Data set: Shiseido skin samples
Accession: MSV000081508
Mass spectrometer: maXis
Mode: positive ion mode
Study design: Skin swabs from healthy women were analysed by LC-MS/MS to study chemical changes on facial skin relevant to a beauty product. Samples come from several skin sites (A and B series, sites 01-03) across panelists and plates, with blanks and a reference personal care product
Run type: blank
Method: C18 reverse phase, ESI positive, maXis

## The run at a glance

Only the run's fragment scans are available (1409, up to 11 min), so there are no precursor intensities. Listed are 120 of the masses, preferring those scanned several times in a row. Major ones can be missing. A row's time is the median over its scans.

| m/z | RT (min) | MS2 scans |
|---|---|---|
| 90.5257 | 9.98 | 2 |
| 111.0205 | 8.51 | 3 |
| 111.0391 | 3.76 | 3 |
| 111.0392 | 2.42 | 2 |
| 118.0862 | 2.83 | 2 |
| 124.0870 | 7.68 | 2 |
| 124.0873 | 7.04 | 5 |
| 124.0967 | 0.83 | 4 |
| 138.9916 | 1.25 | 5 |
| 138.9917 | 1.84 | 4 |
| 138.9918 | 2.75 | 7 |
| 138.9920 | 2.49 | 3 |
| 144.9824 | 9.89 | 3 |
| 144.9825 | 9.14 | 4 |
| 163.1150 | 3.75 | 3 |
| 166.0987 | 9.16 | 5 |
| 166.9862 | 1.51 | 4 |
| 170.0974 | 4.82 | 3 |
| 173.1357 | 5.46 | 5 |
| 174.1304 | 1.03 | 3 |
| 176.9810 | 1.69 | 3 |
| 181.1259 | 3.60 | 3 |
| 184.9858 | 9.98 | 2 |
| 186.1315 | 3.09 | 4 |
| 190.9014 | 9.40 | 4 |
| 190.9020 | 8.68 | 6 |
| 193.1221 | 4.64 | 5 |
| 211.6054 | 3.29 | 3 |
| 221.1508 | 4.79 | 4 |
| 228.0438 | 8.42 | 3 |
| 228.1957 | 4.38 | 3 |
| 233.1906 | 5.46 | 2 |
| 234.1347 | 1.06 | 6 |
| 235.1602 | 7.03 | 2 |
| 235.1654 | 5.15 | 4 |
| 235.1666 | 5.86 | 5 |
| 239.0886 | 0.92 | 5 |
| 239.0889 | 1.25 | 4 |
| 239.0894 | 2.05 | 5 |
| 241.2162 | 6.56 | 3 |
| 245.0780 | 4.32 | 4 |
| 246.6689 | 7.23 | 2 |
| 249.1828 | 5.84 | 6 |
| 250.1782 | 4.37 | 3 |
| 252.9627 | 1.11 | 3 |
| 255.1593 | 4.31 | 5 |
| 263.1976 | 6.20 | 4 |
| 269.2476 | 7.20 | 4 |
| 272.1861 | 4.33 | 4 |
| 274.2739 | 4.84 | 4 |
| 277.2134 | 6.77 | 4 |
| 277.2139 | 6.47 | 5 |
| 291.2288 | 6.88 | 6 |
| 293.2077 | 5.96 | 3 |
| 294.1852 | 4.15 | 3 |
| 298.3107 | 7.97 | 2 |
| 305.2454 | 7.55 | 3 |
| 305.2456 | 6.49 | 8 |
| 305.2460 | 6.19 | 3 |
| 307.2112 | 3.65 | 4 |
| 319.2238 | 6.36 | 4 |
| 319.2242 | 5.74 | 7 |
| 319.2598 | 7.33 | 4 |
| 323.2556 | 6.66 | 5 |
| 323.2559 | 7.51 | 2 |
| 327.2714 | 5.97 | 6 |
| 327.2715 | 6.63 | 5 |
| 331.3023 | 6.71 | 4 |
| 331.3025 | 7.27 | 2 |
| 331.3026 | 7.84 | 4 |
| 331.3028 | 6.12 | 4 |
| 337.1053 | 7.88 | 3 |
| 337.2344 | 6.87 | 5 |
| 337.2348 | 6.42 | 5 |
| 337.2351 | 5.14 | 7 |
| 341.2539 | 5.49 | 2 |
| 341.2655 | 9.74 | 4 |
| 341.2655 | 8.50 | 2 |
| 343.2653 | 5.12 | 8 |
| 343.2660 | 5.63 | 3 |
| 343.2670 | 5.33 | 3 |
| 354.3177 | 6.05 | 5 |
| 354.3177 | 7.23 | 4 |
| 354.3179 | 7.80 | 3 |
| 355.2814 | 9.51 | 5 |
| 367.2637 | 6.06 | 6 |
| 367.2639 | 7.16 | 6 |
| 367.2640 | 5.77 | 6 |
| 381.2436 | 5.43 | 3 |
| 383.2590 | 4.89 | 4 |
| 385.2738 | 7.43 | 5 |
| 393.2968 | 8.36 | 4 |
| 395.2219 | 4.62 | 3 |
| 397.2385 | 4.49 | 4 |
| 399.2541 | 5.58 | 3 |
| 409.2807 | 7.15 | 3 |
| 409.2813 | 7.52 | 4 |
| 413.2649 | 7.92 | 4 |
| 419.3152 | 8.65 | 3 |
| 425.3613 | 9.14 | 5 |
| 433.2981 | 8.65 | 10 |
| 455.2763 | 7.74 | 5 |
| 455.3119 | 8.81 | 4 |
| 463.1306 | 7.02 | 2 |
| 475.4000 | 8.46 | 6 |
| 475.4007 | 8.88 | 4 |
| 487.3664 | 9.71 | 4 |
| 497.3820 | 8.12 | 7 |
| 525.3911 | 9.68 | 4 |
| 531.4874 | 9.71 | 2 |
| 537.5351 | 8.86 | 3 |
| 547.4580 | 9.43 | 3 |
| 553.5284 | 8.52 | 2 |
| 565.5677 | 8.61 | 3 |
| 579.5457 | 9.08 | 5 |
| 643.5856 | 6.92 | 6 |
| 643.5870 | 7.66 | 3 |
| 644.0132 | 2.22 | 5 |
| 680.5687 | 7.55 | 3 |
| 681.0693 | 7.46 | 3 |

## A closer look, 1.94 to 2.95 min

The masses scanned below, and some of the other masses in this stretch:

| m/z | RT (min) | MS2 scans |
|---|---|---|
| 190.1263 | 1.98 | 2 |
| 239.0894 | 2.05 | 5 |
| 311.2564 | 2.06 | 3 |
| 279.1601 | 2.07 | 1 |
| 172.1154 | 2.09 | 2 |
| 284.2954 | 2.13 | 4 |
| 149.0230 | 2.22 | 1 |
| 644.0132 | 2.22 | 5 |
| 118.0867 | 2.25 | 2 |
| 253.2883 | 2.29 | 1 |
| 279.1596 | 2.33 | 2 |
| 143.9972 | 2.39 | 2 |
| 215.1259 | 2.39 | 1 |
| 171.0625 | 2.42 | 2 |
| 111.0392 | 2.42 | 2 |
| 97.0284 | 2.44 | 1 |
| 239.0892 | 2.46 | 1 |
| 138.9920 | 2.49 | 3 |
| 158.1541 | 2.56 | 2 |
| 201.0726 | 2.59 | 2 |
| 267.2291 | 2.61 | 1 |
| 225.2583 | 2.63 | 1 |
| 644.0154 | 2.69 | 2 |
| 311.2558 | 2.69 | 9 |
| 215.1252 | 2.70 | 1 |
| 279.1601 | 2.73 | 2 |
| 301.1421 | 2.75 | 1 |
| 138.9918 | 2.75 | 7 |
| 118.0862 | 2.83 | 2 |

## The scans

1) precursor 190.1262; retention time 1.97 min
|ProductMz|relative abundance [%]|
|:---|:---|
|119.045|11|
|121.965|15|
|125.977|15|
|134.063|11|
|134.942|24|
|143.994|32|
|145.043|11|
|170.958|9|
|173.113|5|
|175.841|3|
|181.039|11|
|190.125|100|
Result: Tentative composition C9H20NOS+.

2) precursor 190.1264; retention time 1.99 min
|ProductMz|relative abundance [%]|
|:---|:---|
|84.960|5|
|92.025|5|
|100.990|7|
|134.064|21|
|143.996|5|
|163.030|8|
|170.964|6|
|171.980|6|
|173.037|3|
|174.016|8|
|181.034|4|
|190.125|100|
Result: Tentative composition C9H20NOS+.

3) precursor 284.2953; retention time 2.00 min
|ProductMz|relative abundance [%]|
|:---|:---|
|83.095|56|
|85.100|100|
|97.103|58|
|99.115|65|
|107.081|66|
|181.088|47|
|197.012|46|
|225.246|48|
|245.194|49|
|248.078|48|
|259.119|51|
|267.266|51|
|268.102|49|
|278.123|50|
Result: Ion formula C18H38NO+; adduct and structure open. Some main peaks are unassigned, so the spectrum may be mixed.

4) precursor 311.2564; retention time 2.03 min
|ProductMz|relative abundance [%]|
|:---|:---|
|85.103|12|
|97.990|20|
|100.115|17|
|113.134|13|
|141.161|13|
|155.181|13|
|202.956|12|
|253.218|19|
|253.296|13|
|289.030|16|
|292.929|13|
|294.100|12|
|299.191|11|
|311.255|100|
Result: Low-mass fragments fit 155.181 C11H23+, 113.134 C8H17+, 85.103 C6H13+.

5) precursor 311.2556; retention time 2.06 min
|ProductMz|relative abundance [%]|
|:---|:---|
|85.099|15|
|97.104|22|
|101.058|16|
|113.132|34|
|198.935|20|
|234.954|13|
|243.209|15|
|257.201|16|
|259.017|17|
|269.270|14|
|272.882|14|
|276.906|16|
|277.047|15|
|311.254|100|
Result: Low-mass fragments fit 113.132 C8H17+.

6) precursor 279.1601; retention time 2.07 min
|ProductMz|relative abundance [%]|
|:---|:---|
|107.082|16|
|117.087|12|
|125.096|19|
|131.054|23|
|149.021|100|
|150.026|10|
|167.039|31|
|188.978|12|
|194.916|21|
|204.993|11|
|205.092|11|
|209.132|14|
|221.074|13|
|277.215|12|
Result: Ion C16H23O4+, likely [M+H]+ of C16H22O4; structure open. Some main peaks are unassigned, so the spectrum may be mixed.

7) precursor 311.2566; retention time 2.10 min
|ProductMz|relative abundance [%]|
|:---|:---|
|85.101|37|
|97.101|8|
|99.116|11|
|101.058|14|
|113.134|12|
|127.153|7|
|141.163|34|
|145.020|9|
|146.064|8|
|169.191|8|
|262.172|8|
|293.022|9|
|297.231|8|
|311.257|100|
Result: Low-mass fragments fit 141.163 C10H21+, 113.134 C8H17+, 99.116 C7H15+, 97.101 C7H13+, 85.101 C6H13+.

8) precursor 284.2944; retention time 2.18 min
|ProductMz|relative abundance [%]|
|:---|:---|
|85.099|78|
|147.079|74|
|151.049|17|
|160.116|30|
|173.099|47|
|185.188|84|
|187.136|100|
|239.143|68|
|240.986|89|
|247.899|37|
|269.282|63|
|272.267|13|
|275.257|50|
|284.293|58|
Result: Tentative composition C18H38NO+. Some main peaks are unassigned, so the spectrum may be mixed.

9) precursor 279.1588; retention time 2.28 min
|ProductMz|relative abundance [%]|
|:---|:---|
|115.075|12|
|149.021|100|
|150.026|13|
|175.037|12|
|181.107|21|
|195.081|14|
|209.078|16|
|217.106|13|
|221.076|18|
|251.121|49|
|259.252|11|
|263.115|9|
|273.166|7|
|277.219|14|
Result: Tentative composition C16H23O4+. This scan alone may not settle the call. Some main peaks are unassigned, so the spectrum may be mixed.

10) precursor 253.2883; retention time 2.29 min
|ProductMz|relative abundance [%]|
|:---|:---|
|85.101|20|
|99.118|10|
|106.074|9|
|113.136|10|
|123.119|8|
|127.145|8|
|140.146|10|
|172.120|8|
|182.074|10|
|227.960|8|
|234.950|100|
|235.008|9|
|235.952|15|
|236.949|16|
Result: Low-mass fragments fit 99.118 C7H15+, 85.101 C6H13+.

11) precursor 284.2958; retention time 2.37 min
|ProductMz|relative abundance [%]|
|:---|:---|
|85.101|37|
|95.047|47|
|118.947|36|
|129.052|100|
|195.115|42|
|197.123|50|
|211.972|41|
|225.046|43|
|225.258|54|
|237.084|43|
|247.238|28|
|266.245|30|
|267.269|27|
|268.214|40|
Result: Tentative composition C18H38NO+. Some main peaks are unassigned, so the spectrum may be mixed.

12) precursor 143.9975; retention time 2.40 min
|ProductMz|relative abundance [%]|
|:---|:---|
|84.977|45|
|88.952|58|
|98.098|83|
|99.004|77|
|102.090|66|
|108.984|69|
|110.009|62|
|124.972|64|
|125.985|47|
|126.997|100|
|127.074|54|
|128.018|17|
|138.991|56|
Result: Tentative composition C3H8Cl2NO+. This scan alone may not settle the call. Some main peaks are unassigned, so the spectrum may be mixed.

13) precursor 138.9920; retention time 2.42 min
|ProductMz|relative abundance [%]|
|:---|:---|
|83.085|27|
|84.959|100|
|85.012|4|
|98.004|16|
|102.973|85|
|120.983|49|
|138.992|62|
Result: Probably not a sample metabolite as such: calcium adduct ion, CaCH7O5+. (p = 0.79)

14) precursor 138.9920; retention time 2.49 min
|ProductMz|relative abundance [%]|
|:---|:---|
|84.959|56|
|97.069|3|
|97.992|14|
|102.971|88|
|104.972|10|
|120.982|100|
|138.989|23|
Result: Probably not a sample metabolite as such: calcium adduct ion, CaCH7O5+. (p = 0.79)

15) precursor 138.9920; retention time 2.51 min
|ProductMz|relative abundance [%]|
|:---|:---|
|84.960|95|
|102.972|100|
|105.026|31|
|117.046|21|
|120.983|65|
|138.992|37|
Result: Probably not a sample metabolite as such: calcium adduct ion, CaCH7O5+. (p = 0.79)

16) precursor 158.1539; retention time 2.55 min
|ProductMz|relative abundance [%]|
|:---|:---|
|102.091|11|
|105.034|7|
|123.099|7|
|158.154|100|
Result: Ion C9H20NO+, likely [M+H]+ of C9H19NO; structure open.

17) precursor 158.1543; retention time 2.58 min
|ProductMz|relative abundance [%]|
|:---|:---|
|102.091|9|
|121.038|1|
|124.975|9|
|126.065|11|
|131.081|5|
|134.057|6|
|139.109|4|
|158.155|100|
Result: Tentative composition C9H20NO+. This scan alone may not settle the call.

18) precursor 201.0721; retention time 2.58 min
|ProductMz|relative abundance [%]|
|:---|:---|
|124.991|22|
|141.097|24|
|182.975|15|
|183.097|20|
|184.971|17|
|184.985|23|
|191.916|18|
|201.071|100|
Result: Reads as inorganic or metal-containing ion. This scan alone may not settle the call. (p = 0.77)

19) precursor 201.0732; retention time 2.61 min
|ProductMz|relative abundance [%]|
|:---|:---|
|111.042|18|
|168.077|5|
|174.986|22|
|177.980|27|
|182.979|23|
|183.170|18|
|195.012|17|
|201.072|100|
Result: Reads as inorganic or metal-containing ion. This scan alone may not settle the call. (p = 0.77)

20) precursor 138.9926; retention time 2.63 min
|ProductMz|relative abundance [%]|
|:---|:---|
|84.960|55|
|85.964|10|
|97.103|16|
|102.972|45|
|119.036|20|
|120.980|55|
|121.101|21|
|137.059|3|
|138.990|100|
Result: Probably not a sample metabolite as such: calcium adduct ion, CaCH7O5+. (p = 0.79)

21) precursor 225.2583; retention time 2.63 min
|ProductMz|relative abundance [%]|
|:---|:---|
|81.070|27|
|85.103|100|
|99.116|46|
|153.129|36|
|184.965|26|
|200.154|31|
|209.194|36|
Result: Tentative composition C16H33+. Some main peaks are unassigned, so the spectrum may be mixed.

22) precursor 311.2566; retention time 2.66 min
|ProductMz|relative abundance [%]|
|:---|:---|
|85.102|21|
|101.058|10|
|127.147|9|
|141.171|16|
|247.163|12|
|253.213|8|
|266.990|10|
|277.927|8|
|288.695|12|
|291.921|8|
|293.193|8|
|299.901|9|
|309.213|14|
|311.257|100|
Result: Low-mass fragments fit 127.147 C9H19+, 85.102 C6H13+.

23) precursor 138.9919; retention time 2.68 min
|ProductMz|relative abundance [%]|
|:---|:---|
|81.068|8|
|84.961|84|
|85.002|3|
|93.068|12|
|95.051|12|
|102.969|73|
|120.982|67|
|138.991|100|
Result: Probably not a sample metabolite as such: calcium adduct ion, CaCH7O5+. (p = 0.79)

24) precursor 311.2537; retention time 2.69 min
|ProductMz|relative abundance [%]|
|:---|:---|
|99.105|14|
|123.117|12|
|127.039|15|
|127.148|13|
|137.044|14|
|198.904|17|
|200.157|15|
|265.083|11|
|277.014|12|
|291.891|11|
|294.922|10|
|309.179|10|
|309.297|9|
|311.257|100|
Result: Low-mass fragments fit 127.148 C9H19+, 123.117 C9H15+.

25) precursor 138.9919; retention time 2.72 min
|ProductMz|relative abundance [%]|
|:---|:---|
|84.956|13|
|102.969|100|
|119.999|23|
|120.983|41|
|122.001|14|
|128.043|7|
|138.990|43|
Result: Probably not a sample metabolite as such: calcium adduct ion, CaCH7O5+. (p = 0.79)

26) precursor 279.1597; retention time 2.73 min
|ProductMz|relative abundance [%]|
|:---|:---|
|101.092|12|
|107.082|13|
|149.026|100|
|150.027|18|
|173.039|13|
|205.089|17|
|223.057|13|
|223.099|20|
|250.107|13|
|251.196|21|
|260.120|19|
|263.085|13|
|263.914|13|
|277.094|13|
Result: Ion C16H23O4+, likely [M+H]+ of C16H22O4; structure open. Some main peaks are unassigned, so the spectrum may be mixed.

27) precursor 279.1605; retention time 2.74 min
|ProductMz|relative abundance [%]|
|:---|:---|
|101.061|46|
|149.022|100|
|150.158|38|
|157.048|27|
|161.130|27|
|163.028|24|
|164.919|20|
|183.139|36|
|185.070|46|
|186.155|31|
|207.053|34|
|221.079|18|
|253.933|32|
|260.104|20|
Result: Tentative composition C16H23O4+. This scan alone may not settle the call.

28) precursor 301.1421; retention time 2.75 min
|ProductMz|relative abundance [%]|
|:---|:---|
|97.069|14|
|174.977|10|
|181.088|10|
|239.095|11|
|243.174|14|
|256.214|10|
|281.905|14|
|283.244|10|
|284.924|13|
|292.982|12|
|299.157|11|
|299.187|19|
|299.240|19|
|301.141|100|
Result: Tentative composition C16H22NaO4+. Another ion of the same compound would help confirm this. Some main peaks are unassigned, so the spectrum may be mixed.

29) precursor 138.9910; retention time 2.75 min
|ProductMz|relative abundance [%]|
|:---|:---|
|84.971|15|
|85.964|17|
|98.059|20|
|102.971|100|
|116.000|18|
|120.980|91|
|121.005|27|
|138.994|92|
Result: Reads as inorganic or metal-containing ion. This scan alone may not settle the call. (p = 0.78)

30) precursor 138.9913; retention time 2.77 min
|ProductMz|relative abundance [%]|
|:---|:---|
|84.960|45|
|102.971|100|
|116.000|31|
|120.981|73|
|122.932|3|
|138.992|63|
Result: Reads as inorganic or metal-containing ion. (p = 0.80)

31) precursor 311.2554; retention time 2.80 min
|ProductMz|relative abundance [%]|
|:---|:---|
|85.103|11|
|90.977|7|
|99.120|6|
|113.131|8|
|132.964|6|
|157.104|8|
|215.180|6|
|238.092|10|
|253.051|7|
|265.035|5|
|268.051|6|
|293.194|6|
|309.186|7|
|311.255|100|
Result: Low-mass fragments fit 113.131 C8H17+, 85.103 C6H13+.

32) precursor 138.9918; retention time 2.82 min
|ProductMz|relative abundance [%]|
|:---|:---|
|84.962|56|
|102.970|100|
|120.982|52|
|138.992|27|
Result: Probably not a sample metabolite as such: calcium adduct ion, CaCH7O5+. (p = 0.79)

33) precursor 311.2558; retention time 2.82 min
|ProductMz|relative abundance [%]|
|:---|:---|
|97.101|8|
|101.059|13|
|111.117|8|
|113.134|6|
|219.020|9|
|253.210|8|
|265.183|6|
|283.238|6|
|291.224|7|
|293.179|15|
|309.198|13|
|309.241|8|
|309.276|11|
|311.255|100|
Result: Low-mass fragments fit 113.134 C8H17+, 111.117 C8H15+, 97.101 C7H13+.

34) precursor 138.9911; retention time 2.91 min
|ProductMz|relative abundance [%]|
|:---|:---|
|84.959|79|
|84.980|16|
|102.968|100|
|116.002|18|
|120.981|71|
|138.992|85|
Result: Probably not a sample metabolite as such: calcium adduct ion, CaCH7O5+. (p = 0.79)

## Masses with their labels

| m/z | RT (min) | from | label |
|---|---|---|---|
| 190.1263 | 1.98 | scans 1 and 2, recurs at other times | tentatively C9H20NOS+ (perhaps background, or a peak's tail) |
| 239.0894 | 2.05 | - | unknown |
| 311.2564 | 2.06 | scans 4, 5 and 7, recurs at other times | unknown (perhaps background, or a peak's tail) |
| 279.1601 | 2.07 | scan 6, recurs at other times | probably C16H22O4 [M+H]+ (the spectrum may be mixed) (perhaps background, or a peak's tail) |
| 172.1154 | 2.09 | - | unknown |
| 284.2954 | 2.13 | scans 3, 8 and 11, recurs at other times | probably C18H38NO+ (the spectrum may be mixed) (perhaps background, or a peak's tail) |
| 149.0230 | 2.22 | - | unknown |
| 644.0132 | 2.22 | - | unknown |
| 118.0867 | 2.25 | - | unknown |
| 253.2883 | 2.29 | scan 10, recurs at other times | unknown (perhaps background, or a peak's tail) |
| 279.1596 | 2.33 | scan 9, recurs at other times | tentatively C16H23O4+ (the spectrum may be mixed) (perhaps background, or a peak's tail) |
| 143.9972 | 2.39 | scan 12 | tentatively C3H8Cl2NO+ (the spectrum may be mixed) |
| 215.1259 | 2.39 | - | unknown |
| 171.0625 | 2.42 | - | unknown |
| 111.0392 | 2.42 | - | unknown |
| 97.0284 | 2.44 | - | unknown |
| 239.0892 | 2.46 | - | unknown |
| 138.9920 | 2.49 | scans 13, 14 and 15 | probably a calcium adduct ion |
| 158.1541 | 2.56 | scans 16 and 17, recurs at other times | probably C9H19NO [M+H]+ (perhaps background, or a peak's tail) |
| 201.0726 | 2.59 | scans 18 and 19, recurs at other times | probably an inorganic or metal-containing ion (perhaps background, or a peak's tail) |
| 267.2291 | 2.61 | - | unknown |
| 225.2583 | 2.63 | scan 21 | tentatively C16H33+ (the spectrum may be mixed) |
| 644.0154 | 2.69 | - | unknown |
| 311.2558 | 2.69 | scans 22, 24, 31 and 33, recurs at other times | unknown (perhaps background, or a peak's tail) |
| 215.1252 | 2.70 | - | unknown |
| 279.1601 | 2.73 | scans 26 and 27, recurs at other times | probably C16H22O4 [M+H]+ (the spectrum may be mixed) (perhaps background, or a peak's tail) |
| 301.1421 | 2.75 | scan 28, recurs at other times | tentatively C16H22NaO4+ (the spectrum may be mixed) (perhaps background, or a peak's tail) |
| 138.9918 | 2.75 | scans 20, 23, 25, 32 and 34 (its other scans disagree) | probably a calcium adduct ion |
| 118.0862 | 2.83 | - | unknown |